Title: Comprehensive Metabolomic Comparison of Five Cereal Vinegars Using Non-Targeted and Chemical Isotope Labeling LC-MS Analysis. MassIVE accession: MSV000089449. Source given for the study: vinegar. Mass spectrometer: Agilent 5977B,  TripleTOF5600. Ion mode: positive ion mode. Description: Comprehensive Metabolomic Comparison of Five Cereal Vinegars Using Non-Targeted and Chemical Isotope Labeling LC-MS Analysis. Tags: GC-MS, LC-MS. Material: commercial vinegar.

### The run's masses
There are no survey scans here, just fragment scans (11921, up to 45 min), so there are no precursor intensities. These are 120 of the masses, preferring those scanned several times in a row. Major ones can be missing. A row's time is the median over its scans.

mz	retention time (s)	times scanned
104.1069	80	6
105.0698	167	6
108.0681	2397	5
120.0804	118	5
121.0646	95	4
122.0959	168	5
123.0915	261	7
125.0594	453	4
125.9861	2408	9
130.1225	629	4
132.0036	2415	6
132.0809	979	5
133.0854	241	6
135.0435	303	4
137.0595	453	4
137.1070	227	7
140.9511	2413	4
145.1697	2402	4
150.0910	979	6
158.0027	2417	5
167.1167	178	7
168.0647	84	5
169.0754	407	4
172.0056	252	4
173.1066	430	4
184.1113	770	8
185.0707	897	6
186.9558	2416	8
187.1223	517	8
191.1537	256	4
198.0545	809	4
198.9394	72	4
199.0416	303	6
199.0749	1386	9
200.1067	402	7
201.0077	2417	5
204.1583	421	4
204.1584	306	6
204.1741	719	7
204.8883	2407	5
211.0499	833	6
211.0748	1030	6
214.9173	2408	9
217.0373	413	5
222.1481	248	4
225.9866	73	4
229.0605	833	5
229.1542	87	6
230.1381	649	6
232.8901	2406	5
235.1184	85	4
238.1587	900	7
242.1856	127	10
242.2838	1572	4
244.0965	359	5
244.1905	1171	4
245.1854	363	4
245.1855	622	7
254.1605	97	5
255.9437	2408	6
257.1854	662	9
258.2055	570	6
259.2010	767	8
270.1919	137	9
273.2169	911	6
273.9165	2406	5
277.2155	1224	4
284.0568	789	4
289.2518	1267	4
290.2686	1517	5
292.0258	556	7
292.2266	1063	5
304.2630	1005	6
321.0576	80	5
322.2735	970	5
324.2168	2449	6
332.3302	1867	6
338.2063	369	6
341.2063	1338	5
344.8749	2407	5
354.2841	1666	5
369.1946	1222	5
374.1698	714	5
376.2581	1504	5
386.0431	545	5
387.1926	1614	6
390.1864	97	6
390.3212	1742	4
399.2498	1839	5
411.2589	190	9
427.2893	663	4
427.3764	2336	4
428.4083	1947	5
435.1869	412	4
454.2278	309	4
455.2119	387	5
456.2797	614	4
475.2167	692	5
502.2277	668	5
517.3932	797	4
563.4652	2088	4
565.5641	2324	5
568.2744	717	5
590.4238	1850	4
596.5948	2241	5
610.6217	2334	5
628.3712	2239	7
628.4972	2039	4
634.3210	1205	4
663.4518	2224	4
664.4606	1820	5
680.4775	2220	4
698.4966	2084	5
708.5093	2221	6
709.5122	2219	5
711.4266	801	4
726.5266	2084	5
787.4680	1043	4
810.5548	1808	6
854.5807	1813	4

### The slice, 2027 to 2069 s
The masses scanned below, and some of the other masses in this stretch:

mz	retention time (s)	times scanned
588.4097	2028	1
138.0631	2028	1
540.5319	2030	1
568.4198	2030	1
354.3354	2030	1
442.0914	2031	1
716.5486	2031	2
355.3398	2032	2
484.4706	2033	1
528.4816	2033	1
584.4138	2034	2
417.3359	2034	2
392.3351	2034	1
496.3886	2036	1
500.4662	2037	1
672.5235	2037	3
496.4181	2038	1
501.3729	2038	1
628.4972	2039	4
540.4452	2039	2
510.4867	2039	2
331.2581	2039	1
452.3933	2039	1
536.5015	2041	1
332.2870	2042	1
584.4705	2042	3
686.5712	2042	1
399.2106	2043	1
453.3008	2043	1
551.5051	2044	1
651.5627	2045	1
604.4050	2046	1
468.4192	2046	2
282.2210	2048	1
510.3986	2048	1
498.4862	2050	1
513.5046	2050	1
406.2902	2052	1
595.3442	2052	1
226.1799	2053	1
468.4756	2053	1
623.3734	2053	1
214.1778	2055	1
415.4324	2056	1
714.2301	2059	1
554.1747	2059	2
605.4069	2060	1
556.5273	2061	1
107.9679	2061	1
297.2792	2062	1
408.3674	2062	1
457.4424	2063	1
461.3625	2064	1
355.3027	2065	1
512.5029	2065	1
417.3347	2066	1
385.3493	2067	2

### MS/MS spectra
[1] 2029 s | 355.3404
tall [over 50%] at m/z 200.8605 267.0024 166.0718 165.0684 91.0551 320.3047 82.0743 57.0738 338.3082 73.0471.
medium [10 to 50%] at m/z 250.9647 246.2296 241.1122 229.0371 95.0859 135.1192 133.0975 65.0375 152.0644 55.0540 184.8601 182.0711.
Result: Tentative composition C22H44NO2+. The selected precursor is its M+1 isotope peak.

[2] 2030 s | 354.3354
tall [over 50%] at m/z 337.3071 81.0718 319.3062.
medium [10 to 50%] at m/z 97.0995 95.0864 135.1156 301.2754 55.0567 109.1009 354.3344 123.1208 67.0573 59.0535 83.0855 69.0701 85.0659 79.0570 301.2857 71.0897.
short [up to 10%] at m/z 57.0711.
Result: Ion formula C22H44NO2+; adduct and structure open.

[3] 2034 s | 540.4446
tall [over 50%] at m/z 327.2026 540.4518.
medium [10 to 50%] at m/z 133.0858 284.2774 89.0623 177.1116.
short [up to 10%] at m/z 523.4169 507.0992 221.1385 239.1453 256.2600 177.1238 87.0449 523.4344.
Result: Ion C28H62NO8+, likely [M+NH4]+ of C28H58O8; structure open. Estimated probability 0.85.
Fragment ions:
327.2026 C14H31O8+
540.4518 C28H62NO8+ precursor
Possible structures for C28H58O8 [M+NH4]+ (probability):
CCCCCCCCCCCCCCOCCOCCOCCOCCOCCOCCOCCO: 0.26
CCCCCCCCCCCCC(C)OCCOCCOCCOCCOCCOCCOCCO (in silico): 0.06
not listed: 0.68

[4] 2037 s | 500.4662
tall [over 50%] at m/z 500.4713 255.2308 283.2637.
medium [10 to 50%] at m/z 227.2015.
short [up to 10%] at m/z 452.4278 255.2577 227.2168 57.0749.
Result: Ion formula C30H62NO4+; adduct and structure open. Estimated probability 0.99.
Fragment ions:
227.2015 C14H27O2+
255.2308 C16H31O2+
283.2637 C18H35O2+
500.4713 C30H62NO4+ precursor

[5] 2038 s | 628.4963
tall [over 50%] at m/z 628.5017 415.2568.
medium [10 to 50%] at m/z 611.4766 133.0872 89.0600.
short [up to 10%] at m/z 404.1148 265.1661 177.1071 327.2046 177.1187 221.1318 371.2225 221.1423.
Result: Tentatively CCCCCCCCCCCCCCOCCOCCOCCOCCOCCOCCOCCOCCOCCO or a related isomer (C32H66O10, [M+NH4]+). Estimated probability 0.51.
Fragment ions:
89.0600 C4H9O2+
221.1318 C17H17+
265.1661 C12H25O6+
415.2568 C18H39O10+
611.4766 C32H67O10+ (loss of NH3)
628.5017 C32H70NO10+ precursor
Possible structures for C32H66O10 [M+NH4]+ (probability):
CCCCCCCCCCCCCCOCCOCCOCCOCCOCCOCCOCCOCCOCCO: 0.44
CCCCCCCCCCCCC(C)OCCOCCOCCOCCOCCOCCOCCOCCOCCO (in silico): 0.03
not listed: 0.53

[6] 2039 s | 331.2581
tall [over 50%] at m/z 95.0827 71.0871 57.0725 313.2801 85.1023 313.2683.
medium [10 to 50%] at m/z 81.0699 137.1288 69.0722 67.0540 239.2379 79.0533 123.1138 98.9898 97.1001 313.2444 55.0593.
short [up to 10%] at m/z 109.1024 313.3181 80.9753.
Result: By mass alone: 97.1001 C7H13+, 85.1023 C6H13+, 81.0699 C6H9+, 67.0540 C5H7+. No formula scored well. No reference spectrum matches.

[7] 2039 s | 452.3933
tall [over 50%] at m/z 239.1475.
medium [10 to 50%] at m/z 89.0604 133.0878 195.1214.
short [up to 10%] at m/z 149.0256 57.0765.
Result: Ion formula C24H54NO6+; adduct and structure open. Estimated probability 0.99. Likely class: Organooxygen compounds.
Fragment ions:
239.1475 C10H23O6+

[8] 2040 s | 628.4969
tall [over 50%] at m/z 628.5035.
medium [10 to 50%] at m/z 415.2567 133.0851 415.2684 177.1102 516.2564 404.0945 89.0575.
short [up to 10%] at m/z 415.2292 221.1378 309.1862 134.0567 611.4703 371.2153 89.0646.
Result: Likely CCCCCCCCCCCCCCOCCOCCOCCOCCOCCOCCOCCOCCOCCO or a close isomer (C32H66O10, [M+NH4]+).

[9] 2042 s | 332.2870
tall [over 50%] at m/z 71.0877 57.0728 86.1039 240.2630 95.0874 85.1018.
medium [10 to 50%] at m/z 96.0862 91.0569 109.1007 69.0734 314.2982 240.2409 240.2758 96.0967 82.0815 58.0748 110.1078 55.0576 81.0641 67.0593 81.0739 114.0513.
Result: By mass alone: 109.1007 C8H13+, 85.1018 C6H13+. No formula scored well. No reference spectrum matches.

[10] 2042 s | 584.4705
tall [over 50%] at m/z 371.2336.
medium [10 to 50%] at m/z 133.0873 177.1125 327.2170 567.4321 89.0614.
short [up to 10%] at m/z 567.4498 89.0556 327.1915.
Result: Tentative composition C30H66NO9+. This spectrum alone may not be enough to confirm it.

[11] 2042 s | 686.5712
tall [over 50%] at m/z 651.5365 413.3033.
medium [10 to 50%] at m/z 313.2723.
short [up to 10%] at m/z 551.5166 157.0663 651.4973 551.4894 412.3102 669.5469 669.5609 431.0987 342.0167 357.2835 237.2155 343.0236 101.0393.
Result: DG 16:0_24:6, C43H72O5, [M+NH4]+; diacylglycerol by its class-specific fragments.
Fragment ions:
313.2723 C19H37O3+
413.3033 C27H41O3+
551.5166 C39H67O+
651.5365 C43H71O4+ (loss of H2O + NH3)
669.5469 C43H73O5+ (loss of NH3)

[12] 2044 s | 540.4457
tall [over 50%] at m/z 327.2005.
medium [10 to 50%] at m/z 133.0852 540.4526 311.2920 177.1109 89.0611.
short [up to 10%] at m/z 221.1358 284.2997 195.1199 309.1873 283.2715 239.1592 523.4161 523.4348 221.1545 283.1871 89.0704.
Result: Ion C28H62NO8+, likely [M+NH4]+ of C28H58O8; structure open. This scan alone may not settle the call. Estimated probability 0.77.
Fragment ions:
327.2005 C14H31O8+
540.4526 C28H62NO8+ precursor
Possible structures for C28H58O8 [M+NH4]+ (probability):
CCCCCCCCCCCCCCOCCOCCOCCOCCOCCOCCOCCO: 0.43
not listed: 0.57

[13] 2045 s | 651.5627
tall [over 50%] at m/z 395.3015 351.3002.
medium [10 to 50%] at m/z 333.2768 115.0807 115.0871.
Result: By mass alone: 115.0871 C5H11N2O+. Candidate ion formulas, none certain: C39H75N2O5+ 0.10. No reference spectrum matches.

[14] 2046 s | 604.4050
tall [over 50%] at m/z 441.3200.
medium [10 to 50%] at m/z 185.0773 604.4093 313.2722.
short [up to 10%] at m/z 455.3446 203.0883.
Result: Tentative composition C31H58NO10+.
Fragment ions:
313.2722 C19H37O3+
441.3200 C25H45O6+
604.4093 C31H58NO10+ precursor

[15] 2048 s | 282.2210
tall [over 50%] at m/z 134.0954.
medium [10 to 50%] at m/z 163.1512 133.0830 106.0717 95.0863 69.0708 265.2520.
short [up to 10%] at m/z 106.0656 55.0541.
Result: [M+H]+ of C20H27N; best candidate, uncertain: DBDPA, CC(C)(C)c1ccc(Nc2ccc(C(C)(C)C)cc2)cc1. Estimated probability 0.51.
Fragment ions:
55.0541 C4H7+
69.0708 C5H9+
95.0863 C7H11+
106.0656 C7H8N+
134.0954 C9H12N+
Possible structures for C20H27N [M+H]+ (probability):
DBDPA, CC(C)(C)c1ccc(Nc2ccc(C(C)(C)C)cc2)cc1: 0.51
not listed: 0.49

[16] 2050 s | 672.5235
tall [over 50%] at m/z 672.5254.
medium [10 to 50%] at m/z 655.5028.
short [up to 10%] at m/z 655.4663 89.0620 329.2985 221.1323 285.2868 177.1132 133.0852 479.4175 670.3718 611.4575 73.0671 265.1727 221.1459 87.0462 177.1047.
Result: Tentative composition C34H74NO11+. Estimated probability 0.61.
Fragment ions:
133.0852 C6H13O3+
177.1132 C8H17O4+
221.1323 C17H17+
655.5028 C34H71O11+ (loss of NH3)
672.5254 C34H74NO11+ precursor
Possible structures for C34H70O11 [M+NH4]+ (probability):
CCCCCCCCCCCCCCOCCOCCOCCOCCOCCOCCOCCOCCOCCOCCO: 0.17
not listed: 0.83

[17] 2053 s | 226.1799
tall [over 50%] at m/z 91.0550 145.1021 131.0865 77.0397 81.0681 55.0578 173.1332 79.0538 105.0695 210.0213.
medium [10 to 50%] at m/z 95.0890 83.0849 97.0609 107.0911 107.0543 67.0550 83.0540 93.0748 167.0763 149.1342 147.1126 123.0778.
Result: Ion formula C13H24NO2+; adduct and structure open. Estimated probability 0.94.
Fragment ions:
67.0550 C5H7+
77.0397 C6H5+
79.0538 C6H7+
83.0849 C6H11+
91.0550 C7H7+
105.0695 C8H9+
131.0865 C10H11+
145.1021 C11H13+
173.1332 C13H17+ (loss of 2 H2O + NH3)

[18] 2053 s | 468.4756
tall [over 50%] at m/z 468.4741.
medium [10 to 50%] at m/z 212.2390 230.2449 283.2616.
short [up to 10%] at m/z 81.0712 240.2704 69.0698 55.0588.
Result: Ion formula C30H62NO2+; adduct and structure open. This scan alone may not settle the call.

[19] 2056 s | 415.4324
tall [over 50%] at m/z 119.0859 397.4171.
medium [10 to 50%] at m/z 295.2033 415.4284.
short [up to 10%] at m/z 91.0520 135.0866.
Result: Tentative composition C26H56NO2+. The selected precursor is its M+1 isotope peak.

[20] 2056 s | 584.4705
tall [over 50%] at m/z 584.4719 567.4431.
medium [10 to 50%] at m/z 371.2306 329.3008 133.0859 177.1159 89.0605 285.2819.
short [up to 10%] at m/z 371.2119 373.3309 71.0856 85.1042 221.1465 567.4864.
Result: Ion C30H66NO9+, likely [M+NH4]+ of C30H62O9; structure open. Estimated probability 0.87. Likely class: Organooxygen compounds.
Fragment ions:
71.0856 C5H11+
89.0605 C4H9O2+
133.0859 C6H13O3+
177.1159 C11H15NO+•
567.4431 C30H63O9+ (loss of NH3)
584.4719 C30H66NO9+ precursor
Possible structures for C30H62O9 [M+NH4]+ (probability):
CCCCCCCCCCCCCCOCCOCCOCCOCCOCCOCCOCCOCCO: 0.51
not listed: 0.49

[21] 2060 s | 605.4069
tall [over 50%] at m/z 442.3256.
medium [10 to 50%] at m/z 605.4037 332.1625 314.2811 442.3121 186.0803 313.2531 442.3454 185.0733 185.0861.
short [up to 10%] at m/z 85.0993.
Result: Tentative composition C31H58NO10+. The selected precursor is its M+1 isotope peak.

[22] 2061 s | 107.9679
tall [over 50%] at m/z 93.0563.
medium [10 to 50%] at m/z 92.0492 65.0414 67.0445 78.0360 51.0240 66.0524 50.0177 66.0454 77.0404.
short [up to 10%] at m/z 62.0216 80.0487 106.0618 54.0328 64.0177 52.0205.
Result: No formula scored well. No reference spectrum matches.

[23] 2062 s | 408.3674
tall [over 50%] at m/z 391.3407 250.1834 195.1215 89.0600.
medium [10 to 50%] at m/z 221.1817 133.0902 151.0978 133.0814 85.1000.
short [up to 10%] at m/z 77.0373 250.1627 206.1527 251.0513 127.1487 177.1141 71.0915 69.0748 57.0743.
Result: Ion C22H50NO5+, likely [M+NH4]+ of C22H46O5; structure open. Estimated probability 0.90. Likely class: Organooxygen compounds. This scan alone may not settle the call.
Fragment ions:
127.1487 C9H19+
195.1215 C8H19O5+
391.3407 C22H47O5+ (loss of NH3)
Possible structures for C22H46O5 [M+NH4]+ (probability):
2-[2-[2-(2-tetradecoxyethoxy)ethoxy]ethoxy]ethanol, CCCCCCCCCCCCCCOCCOCCOCCOCCO: 0.45
not listed: 0.55

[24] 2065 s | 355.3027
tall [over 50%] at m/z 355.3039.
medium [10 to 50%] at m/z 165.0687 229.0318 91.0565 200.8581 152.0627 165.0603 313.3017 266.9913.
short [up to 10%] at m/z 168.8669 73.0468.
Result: Tentative composition C21H40NO3+. The selected precursor is its M+1 isotope peak.

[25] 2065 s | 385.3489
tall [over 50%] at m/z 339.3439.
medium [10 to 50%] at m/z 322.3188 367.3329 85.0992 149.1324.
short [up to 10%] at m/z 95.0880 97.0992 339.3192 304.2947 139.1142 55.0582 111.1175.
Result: Neutral losses: CH2O2 to 339.3439. By mass alone: 149.1324 C11H17+. No formula scored well. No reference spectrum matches.

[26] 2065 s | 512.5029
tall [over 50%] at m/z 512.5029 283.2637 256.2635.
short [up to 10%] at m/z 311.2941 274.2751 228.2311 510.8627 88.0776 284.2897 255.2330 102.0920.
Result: Ion formula C32H66NO3+; adduct and structure open. Estimated probability 0.99.
Fragment ions:
228.2311 C14H30NO+
256.2635 C16H34NO+
274.2751 C16H36NO2+
283.2637 C18H35O2+
311.2941 C20H39O2+
512.5029 C32H66NO3+ precursor

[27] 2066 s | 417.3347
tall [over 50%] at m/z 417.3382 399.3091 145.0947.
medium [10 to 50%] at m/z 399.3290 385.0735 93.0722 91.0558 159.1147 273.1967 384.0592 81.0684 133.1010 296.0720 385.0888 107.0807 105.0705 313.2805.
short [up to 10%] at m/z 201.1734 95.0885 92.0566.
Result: Ion C27H45O3+, likely [M+H]+ of C27H44O3; structure open.

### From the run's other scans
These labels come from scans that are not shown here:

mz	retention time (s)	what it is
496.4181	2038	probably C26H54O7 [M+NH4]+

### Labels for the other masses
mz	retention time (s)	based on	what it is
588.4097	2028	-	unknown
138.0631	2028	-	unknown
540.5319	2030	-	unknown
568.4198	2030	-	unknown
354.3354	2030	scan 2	probably C22H44NO2+
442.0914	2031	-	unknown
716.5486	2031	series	probably a PEG-type polymer or detergent, one of a series with steps of C2H4O
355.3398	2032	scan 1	perhaps an isotope peak of C22H44NO2+
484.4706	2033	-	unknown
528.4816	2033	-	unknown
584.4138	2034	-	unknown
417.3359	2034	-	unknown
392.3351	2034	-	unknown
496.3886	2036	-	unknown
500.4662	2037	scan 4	C30H62NO4+
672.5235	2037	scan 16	tentatively C34H74NO11+, in a PEG-type series, so probably a contaminant
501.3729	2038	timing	probably [M+Na]+ of the molecule that gives 496.4181 (C26H54O7)
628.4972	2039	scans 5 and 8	likely CCCCCCCCCCCCCCOCCOCCOCCOCCOCCOCCOCCOCCOCCO or an isomer, C32H66O10 [M+NH4]+, usually a lab contaminant
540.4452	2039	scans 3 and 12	probably C28H58O8 [M+NH4]+, in a PEG-type series, so probably a contaminant
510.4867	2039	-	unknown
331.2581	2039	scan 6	unknown
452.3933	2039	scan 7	C24H54NO6+
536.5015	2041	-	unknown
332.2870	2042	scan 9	unknown
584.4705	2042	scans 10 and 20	probably C30H62O9 [M+NH4]+, in a PEG-type series, so probably a contaminant
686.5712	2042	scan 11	DG 16:0_24:6, C43H72O5 [M+NH4]+
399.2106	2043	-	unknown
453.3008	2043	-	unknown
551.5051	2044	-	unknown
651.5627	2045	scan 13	unknown
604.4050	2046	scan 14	tentatively C31H58NO10+
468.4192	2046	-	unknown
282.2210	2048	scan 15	tentatively DBDPA, C20H27N [M+H]+, usually a lab contaminant
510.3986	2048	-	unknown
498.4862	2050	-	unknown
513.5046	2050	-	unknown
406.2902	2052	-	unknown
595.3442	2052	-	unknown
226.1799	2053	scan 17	C13H24NO2+
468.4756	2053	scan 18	probably C30H62NO2+
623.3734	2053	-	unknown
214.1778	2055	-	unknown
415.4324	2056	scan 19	perhaps an isotope peak of C26H56NO2+
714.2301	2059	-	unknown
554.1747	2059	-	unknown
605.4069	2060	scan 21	perhaps an isotope peak of C31H58NO10+
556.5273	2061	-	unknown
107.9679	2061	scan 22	unknown
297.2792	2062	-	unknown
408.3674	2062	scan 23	probably C22H46O5 [M+NH4]+
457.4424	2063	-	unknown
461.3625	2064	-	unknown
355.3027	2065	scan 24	perhaps an isotope peak of C21H40NO3+
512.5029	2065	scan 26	C32H66NO3+
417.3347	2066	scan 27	probably C27H44O3 [M+H]+
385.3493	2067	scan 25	unknown

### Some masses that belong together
- At 2038 s, 2 masses probably come from one molecule, C26H54O7: 496.4181 [M+NH4]+ and 501.3729 [M+Na]+.